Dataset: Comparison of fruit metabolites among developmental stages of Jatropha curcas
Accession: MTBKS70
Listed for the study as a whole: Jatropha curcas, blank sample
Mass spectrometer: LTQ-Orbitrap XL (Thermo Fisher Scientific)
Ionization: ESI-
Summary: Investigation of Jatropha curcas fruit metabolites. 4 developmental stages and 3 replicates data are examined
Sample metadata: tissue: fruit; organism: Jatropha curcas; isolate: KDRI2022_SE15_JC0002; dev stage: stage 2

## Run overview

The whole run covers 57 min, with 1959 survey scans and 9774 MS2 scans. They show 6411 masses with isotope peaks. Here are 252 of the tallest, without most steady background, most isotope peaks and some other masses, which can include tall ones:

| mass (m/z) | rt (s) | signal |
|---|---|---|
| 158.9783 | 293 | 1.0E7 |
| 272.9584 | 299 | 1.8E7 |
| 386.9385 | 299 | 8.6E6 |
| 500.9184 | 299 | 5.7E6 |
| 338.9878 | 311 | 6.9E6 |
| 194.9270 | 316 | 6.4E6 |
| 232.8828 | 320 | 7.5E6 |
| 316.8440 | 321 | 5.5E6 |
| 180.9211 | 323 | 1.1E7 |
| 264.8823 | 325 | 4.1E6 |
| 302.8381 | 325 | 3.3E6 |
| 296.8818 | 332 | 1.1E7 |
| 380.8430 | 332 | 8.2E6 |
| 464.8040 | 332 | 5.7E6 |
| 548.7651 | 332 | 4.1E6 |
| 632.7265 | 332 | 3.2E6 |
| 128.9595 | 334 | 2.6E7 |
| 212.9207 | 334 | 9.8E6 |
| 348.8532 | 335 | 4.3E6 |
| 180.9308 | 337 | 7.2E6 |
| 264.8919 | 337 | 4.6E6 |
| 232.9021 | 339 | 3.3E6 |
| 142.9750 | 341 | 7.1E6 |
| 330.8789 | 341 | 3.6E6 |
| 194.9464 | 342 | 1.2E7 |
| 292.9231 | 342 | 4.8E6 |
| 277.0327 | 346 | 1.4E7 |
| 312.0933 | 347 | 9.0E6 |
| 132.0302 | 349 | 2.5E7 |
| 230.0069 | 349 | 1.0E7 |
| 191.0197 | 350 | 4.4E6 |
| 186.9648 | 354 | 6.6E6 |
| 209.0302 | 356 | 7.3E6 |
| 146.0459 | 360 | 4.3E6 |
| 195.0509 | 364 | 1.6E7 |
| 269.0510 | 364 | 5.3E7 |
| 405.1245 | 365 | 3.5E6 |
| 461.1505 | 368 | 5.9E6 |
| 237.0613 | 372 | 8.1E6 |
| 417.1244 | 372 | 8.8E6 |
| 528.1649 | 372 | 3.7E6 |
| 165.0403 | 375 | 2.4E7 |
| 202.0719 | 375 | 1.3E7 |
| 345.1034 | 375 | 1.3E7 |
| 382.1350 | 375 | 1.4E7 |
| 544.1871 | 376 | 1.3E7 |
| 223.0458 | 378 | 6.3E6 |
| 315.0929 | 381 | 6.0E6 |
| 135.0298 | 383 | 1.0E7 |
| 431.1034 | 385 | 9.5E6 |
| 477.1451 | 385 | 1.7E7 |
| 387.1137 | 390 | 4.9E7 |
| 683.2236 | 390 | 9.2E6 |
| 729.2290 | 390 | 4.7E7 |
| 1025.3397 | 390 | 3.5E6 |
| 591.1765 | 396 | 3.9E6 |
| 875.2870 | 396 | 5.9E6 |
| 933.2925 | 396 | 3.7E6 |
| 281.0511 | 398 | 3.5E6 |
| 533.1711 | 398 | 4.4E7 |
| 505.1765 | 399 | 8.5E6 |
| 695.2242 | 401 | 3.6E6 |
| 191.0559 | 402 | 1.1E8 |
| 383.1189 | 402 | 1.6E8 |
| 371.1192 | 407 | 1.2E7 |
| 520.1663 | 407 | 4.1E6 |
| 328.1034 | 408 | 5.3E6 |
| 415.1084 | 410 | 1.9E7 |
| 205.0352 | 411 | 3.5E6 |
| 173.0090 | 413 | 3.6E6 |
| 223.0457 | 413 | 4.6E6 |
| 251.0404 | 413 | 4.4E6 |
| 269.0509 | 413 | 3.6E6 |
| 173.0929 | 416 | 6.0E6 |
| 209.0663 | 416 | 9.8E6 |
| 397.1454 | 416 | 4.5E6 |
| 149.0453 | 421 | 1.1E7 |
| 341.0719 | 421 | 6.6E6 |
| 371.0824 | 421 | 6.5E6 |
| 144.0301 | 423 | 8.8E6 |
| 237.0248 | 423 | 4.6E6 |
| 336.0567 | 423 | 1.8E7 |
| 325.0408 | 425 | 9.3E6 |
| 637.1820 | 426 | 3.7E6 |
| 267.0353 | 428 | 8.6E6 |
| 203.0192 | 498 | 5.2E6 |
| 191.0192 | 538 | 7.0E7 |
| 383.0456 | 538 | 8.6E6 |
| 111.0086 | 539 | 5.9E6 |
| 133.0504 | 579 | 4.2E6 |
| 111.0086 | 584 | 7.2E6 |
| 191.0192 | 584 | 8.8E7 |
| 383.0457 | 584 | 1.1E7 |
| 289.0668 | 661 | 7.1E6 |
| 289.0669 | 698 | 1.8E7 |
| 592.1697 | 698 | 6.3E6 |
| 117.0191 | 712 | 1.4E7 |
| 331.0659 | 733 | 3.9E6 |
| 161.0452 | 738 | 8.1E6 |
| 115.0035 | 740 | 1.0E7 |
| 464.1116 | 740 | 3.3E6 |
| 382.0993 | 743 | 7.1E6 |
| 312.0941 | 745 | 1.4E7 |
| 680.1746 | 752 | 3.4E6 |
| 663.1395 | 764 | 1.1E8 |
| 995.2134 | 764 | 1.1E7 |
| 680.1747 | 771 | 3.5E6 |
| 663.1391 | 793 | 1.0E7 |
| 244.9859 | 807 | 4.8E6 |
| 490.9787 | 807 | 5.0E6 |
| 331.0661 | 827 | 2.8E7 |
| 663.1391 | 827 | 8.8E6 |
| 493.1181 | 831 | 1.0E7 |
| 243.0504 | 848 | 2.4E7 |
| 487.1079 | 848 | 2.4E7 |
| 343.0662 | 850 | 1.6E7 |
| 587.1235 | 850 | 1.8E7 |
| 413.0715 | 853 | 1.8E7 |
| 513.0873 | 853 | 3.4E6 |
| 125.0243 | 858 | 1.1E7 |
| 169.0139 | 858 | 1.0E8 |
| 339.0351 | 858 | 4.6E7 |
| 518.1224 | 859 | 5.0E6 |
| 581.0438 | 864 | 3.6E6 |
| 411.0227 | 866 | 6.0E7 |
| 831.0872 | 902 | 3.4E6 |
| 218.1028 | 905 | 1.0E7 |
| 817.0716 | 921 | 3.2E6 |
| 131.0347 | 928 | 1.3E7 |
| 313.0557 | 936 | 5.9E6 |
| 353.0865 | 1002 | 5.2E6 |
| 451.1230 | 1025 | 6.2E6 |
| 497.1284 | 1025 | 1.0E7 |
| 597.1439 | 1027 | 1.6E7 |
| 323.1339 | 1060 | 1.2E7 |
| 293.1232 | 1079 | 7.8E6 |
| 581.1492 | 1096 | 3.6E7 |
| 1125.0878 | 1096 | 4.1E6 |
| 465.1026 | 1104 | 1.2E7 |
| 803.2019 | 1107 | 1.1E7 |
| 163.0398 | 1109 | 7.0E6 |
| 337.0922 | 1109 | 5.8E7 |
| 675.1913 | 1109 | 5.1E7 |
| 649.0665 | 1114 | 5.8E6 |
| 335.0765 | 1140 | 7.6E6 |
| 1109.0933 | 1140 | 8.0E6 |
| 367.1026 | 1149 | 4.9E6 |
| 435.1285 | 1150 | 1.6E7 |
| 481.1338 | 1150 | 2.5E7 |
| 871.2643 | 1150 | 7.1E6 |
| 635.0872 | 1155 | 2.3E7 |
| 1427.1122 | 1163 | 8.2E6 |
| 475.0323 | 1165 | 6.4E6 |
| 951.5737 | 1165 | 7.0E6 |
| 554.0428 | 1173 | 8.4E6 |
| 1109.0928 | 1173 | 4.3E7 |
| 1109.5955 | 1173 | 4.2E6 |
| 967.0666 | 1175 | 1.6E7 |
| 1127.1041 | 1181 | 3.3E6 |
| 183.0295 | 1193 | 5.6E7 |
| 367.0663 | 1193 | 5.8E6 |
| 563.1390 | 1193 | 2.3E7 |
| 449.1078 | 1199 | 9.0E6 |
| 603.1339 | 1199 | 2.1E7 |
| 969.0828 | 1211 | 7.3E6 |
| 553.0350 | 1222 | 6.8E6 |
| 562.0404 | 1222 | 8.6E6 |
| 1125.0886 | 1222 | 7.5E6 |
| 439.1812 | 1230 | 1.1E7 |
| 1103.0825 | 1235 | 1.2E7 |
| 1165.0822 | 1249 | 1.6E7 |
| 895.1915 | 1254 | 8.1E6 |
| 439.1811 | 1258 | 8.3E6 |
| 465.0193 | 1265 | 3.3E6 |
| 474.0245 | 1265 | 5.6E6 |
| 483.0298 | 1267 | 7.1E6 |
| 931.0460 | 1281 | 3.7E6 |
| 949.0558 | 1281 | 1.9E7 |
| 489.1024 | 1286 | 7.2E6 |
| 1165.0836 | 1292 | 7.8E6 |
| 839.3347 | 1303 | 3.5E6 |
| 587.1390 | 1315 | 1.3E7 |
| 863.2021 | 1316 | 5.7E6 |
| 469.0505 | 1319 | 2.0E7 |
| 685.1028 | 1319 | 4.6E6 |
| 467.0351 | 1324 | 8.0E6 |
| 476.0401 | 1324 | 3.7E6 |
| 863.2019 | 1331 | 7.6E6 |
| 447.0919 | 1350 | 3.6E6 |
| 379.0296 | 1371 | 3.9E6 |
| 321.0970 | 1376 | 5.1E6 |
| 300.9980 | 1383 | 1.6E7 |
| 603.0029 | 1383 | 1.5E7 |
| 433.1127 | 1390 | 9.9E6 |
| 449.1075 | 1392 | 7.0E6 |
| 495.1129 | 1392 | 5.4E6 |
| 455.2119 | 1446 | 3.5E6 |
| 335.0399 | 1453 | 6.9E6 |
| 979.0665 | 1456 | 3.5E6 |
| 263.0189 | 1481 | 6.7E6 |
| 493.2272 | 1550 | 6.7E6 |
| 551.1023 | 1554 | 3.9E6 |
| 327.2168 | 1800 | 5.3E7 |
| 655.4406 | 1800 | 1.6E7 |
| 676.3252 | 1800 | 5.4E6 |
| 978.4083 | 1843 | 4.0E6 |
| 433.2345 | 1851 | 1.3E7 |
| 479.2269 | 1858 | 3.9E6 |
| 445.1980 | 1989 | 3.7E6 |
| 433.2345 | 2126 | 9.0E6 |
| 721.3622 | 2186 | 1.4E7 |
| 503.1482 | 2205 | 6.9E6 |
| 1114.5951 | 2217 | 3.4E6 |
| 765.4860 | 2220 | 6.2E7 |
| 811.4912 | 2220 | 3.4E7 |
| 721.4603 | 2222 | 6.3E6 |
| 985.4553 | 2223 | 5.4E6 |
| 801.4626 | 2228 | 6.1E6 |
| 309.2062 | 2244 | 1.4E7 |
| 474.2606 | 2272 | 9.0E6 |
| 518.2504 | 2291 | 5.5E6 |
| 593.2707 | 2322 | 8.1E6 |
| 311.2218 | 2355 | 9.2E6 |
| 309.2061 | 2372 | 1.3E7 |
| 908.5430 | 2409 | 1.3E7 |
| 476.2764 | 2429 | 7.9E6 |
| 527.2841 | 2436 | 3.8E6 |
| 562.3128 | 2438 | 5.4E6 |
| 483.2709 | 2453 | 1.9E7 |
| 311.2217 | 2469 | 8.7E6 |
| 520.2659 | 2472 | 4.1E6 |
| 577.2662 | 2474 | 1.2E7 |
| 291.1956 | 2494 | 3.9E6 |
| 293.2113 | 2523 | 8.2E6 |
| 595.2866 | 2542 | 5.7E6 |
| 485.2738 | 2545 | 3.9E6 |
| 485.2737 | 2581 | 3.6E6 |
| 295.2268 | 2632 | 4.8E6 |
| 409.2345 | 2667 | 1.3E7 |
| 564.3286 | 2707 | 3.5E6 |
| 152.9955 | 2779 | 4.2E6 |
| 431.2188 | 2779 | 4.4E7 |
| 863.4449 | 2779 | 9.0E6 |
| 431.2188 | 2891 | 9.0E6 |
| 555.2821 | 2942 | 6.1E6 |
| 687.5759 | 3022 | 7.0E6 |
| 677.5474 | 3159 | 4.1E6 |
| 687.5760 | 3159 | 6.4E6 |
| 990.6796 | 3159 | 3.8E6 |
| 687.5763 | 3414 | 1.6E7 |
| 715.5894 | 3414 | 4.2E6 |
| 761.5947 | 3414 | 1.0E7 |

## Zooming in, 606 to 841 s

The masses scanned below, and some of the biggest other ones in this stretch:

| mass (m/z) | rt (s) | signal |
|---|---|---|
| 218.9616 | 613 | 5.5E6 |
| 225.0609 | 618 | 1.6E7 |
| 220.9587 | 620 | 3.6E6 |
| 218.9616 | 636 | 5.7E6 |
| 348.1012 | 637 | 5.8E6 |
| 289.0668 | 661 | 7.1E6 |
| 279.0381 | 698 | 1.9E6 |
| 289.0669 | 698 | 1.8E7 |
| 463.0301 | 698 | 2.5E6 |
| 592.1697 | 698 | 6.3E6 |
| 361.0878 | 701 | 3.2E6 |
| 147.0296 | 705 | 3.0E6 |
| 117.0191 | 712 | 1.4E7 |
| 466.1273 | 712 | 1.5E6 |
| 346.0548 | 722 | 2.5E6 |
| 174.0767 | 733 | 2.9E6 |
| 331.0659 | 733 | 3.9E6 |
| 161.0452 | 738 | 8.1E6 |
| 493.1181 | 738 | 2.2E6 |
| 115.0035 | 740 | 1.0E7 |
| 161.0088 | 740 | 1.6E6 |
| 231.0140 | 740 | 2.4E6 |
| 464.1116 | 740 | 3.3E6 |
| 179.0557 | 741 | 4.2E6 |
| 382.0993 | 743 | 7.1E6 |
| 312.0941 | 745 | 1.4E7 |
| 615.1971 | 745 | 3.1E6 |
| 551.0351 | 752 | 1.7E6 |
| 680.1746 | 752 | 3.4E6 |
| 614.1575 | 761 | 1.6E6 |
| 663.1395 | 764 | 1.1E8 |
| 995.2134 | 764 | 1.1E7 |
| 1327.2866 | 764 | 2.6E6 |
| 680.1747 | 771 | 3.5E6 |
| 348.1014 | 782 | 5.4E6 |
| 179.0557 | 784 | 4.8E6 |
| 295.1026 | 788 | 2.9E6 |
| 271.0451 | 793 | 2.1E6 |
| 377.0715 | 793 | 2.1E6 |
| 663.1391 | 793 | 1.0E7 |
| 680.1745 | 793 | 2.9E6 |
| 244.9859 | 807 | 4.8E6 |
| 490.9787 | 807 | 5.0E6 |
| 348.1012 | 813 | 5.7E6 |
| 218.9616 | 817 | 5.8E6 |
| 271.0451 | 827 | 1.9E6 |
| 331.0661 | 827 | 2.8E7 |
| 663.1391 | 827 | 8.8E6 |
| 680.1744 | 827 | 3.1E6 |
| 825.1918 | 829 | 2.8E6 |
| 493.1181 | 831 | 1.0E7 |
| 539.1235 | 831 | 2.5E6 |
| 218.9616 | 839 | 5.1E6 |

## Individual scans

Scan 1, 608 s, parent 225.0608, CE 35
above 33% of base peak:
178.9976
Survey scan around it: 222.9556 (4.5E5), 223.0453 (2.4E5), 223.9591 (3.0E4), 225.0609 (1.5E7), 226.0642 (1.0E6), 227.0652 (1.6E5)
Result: Tentative composition C7H13O8-. This ion alone may not settle the call. Much of the strong signal is not assigned to this ion.

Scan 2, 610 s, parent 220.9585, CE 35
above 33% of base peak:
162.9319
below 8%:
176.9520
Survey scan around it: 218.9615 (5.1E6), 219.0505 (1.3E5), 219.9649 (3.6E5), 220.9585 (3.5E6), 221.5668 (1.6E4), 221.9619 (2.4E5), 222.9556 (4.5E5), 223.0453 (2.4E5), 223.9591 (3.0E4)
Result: The ion is C8H5Cl2O3-. The selected precursor is its M+2 isotope peak.

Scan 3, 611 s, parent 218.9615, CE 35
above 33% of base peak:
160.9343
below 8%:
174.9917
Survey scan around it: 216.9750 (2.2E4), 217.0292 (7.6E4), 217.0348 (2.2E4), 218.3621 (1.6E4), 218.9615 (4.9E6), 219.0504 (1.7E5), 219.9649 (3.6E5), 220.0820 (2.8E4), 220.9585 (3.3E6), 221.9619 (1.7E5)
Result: The ion is C8H5Cl2O3-. A better scan would help confirm this. Much of the strong signal is not assigned to this ion.

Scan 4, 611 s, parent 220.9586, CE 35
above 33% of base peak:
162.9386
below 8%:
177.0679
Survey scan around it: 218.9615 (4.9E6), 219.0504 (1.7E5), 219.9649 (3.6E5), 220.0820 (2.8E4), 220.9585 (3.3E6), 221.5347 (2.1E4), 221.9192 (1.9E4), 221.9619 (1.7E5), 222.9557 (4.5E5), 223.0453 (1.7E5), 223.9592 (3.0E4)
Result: The ion is C8H5Cl2O3-. The selected precursor is its M+2 isotope peak.

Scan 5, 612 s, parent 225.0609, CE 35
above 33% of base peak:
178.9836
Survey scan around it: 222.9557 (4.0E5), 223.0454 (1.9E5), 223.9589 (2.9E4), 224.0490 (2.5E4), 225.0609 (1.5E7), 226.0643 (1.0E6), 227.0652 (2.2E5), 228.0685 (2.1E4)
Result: Tentative composition C7H13O8-. This ion alone may not settle the call. Much of the strong signal is not assigned to this ion.

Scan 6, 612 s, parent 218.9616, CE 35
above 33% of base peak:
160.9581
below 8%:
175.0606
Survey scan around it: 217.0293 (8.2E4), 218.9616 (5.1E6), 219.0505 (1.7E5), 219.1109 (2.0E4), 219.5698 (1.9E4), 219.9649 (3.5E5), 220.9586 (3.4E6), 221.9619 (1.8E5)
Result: The ion is C8H5Cl2O3-. Confidence 0.99. Likely class: Benzene and substituted derivatives.
Peak formulas, by exact mass:
  160.9581: C6H3Cl2O- loss of C2H2O2

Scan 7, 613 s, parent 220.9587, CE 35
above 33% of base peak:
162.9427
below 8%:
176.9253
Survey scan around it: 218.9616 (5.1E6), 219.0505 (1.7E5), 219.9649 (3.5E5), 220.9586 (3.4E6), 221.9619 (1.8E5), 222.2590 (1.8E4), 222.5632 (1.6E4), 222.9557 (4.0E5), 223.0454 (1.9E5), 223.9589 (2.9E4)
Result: Tentative composition C8H5Cl2O3-. The selected precursor is its M+2 isotope peak.

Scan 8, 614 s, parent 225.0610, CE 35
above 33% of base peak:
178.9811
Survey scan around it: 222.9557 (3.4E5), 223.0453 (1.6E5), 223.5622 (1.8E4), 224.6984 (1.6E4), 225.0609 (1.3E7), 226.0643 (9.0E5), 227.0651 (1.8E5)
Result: Tentative composition C7H13O8-. This ion alone may not settle the call. Much of the strong signal is not assigned to this ion.

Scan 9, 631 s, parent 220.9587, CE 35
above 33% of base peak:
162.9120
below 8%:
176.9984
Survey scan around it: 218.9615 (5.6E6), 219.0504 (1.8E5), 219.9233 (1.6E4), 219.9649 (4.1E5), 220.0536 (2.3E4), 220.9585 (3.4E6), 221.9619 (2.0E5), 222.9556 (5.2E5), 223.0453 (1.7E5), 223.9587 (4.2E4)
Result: Tentative composition C8H5Cl2O3-. The selected precursor is its M+2 isotope peak.

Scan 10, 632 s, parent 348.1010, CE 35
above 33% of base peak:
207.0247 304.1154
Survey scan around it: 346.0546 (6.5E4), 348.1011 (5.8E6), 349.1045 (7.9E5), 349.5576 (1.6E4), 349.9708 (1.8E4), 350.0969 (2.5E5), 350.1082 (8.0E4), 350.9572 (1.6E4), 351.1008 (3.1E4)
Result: [M-H]- of C16H19N3O4S; a weak lead is Ampicillin, CC1(C)SC2C(NC(=O)C(N)c3ccccc3)C(=O)N2C1C(=O)O or something close to it. A better scan would help confirm this. Confidence 0.68.
Peak formulas, by exact mass:
  207.0247: C9H7N2O2S-
  304.1154: C15H18N3O2S- loss of CO2

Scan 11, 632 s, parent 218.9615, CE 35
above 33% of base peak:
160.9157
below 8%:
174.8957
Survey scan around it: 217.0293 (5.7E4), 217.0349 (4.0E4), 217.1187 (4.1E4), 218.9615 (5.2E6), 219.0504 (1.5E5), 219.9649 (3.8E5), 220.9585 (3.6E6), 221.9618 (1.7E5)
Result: The ion is C8H5Cl2O3-. A better scan would help confirm this. Much of the strong signal is not assigned to this ion.

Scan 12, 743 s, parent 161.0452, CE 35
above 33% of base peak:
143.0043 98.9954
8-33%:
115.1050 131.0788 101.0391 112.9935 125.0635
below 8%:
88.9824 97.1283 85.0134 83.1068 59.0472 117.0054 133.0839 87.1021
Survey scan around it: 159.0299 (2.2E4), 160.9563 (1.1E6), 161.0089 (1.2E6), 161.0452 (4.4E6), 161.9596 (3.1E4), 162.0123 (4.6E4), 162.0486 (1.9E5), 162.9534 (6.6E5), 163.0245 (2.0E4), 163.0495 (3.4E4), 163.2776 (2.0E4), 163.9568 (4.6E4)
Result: Tentative composition C6H9O5-. A better scan would help confirm this. Much of the strong signal is not assigned to this ion.

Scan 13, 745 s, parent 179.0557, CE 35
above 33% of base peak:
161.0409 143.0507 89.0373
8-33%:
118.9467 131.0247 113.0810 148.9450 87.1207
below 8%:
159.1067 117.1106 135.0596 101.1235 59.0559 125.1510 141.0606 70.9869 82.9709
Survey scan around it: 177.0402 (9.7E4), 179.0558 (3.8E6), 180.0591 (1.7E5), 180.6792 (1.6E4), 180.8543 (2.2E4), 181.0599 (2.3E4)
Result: Tentative composition C6H11O6-. This ion alone may not settle the call. Much of the strong signal is not assigned to this ion.

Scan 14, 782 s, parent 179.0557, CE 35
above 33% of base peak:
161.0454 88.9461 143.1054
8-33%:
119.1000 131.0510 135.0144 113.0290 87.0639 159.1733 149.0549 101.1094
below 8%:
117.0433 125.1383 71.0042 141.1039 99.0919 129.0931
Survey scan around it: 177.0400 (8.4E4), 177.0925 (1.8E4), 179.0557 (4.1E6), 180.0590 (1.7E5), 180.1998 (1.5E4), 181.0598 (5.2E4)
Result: Tentative composition C6H11O6-. Much of the strong signal is not assigned to this ion.

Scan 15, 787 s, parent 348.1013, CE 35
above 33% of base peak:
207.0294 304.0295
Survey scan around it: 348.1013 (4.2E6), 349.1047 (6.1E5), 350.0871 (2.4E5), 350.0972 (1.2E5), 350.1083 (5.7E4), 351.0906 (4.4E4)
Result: [M-H]- of C16H19N3O4S; a weak lead is Ampicillin, CC1(C)SC2C(NC(=O)C(N)c3ccccc3)C(=O)N2C1C(=O)O or something close to it. A better scan would help confirm this. Confidence 0.56.

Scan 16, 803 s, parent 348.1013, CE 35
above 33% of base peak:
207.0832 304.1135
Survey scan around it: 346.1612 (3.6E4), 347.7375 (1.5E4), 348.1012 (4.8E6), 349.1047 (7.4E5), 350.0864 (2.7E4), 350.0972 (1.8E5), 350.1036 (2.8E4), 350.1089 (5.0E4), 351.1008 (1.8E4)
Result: Likely Ampicillin, CC1(C)SC2C(NC(=O)C(N)c3ccccc3)C(=O)N2C1C(=O)O or a close isomer (C16H19N3O4S, [M-H]-). A better scan would help confirm this. Confidence 0.75.
Ranked candidates for C16H19N3O4S [M-H]-:
  Ampicillin, CC1(C)SC2C(NC(=O)C(N)c3ccccc3)C(=O)N2C1C(=O)O, p=0.16
  Penicillin T, CC1(C)SC2C(NC(=O)Cc3ccc(N)cc3)C(=O)N2C1C(=O)O, p=0.03
  other, p=0.81
Peak formulas, by exact mass:
  304.1135: C15H18N3O2S- loss of CO2

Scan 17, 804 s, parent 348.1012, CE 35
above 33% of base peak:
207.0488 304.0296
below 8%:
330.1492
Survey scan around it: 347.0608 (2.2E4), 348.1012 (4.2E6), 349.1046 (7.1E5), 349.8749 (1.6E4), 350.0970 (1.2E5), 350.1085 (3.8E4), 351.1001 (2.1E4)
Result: Likely Ampicillin, CC1(C)SC2C(NC(=O)C(N)c3ccccc3)C(=O)N2C1C(=O)O or a close isomer (C16H19N3O4S, [M-H]-). A better scan would help confirm this. Confidence 0.75.
Ranked candidates for C16H19N3O4S [M-H]-:
  Ampicillin, CC1(C)SC2C(NC(=O)C(N)c3ccccc3)C(=O)N2C1C(=O)O, p=0.16
  Penicillin T, CC1(C)SC2C(NC(=O)Cc3ccc(N)cc3)C(=O)N2C1C(=O)O, p=0.03
  other, p=0.81
Peak formulas, by exact mass:
  207.0488: C11H11O2S-

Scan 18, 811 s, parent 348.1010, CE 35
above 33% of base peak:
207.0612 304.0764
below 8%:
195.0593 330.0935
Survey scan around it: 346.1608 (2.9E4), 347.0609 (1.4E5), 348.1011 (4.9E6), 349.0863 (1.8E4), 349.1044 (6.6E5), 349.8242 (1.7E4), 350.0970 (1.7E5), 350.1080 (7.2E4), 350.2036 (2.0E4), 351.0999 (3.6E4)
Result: [M-H]- of C16H19N3O4S; a weak lead is Ampicillin, CC1(C)SC2C(NC(=O)C(N)c3ccccc3)C(=O)N2C1C(=O)O or something close to it. Confidence 0.64.
Ranked candidates for C16H19N3O4S [M-H]-:
  Ampicillin, CC1(C)SC2C(NC(=O)C(N)c3ccccc3)C(=O)N2C1C(=O)O, p=0.49
  Penicillin T, CC1(C)SC2C(NC(=O)Cc3ccc(N)cc3)C(=O)N2C1C(=O)O, p=0.07
  other, p=0.44
Peak formulas, by exact mass:
  207.0612: C10H11N2OS-
  304.0764: C14H14N3O3S- loss of C2H4O

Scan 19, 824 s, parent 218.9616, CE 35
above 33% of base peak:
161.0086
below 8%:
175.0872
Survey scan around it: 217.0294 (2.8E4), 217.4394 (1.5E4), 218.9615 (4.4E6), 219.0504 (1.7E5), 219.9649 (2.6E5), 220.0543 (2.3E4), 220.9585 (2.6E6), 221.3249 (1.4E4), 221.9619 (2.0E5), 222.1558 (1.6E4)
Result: Tentative composition C8H5Cl2O3-. A better scan would help confirm this. Much of the strong signal is not assigned to this ion.

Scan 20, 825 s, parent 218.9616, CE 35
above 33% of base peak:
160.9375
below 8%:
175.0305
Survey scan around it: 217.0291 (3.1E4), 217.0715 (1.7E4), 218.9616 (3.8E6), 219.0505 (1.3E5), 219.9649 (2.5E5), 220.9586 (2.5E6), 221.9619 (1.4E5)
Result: Tentative composition C8H5Cl2O3-. Much of the strong signal is not assigned to this ion.

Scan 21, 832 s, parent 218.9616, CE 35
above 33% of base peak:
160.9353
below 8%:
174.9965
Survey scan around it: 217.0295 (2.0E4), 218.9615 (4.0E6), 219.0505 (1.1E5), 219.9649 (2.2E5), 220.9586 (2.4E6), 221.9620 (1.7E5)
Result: Tentative composition C8H5Cl2O3-. A better scan would help confirm this. Much of the strong signal is not assigned to this ion.

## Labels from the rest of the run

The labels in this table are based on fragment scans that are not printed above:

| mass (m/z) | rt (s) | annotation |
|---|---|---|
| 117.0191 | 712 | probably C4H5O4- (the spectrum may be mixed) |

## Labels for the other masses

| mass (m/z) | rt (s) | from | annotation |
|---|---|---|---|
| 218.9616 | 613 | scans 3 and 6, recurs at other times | probably C8H5Cl2O3- (the spectrum may be mixed) (perhaps background, or a peak's tail) |
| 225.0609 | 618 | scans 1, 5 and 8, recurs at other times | tentatively C7H13O8- (the spectrum may be mixed) (perhaps background, or a peak's tail) |
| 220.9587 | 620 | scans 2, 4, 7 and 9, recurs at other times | perhaps an isotope peak of C8H5Cl2O3- (perhaps background, or a peak's tail) |
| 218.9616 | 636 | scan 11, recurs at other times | probably C8H5Cl2O3- (the spectrum may be mixed) (perhaps background, or a peak's tail) |
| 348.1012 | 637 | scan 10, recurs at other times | tentatively Ampicillin or an isomer, C16H19N3O4S [M-H]- (perhaps background, or a peak's tail) |
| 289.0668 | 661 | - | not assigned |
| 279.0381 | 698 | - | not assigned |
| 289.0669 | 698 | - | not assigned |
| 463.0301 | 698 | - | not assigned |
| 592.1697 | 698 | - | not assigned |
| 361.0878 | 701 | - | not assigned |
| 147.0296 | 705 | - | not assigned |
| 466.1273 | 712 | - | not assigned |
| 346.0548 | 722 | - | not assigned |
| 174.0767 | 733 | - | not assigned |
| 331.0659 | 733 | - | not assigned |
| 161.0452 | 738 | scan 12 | tentatively C6H9O5- (the spectrum may be mixed) |
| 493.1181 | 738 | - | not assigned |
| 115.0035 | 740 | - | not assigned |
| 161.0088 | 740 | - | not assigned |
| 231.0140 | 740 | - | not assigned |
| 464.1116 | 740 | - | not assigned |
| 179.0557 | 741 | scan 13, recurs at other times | tentatively C6H11O6- (the spectrum may be mixed) (perhaps background, or a peak's tail) |
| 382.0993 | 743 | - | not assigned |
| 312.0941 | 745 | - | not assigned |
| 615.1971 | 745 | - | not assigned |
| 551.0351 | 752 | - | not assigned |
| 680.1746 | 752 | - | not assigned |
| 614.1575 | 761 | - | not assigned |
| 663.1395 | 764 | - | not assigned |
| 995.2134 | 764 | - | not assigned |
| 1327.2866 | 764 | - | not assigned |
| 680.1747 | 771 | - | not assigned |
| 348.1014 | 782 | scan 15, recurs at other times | tentatively Ampicillin or an isomer, C16H19N3O4S [M-H]- (perhaps background, or a peak's tail) |
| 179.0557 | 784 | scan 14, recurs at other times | tentatively C6H11O6- (the spectrum may be mixed) (perhaps background, or a peak's tail) |
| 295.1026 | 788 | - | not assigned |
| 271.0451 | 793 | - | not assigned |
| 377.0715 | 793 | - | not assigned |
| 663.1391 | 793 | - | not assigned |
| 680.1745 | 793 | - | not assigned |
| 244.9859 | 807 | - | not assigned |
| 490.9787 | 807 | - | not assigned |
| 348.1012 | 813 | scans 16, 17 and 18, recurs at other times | likely Ampicillin or an isomer, C16H19N3O4S [M-H]- (perhaps background, or a peak's tail) |
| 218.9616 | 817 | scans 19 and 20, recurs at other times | tentatively C8H5Cl2O3- (the spectrum may be mixed) (perhaps background, or a peak's tail) |
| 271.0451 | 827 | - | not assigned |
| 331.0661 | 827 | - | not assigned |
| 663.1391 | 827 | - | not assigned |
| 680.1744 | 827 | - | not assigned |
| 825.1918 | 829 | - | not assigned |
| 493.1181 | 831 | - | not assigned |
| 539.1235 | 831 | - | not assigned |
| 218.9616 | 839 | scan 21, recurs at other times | tentatively C8H5Cl2O3- (the spectrum may be mixed) (perhaps background, or a peak's tail) |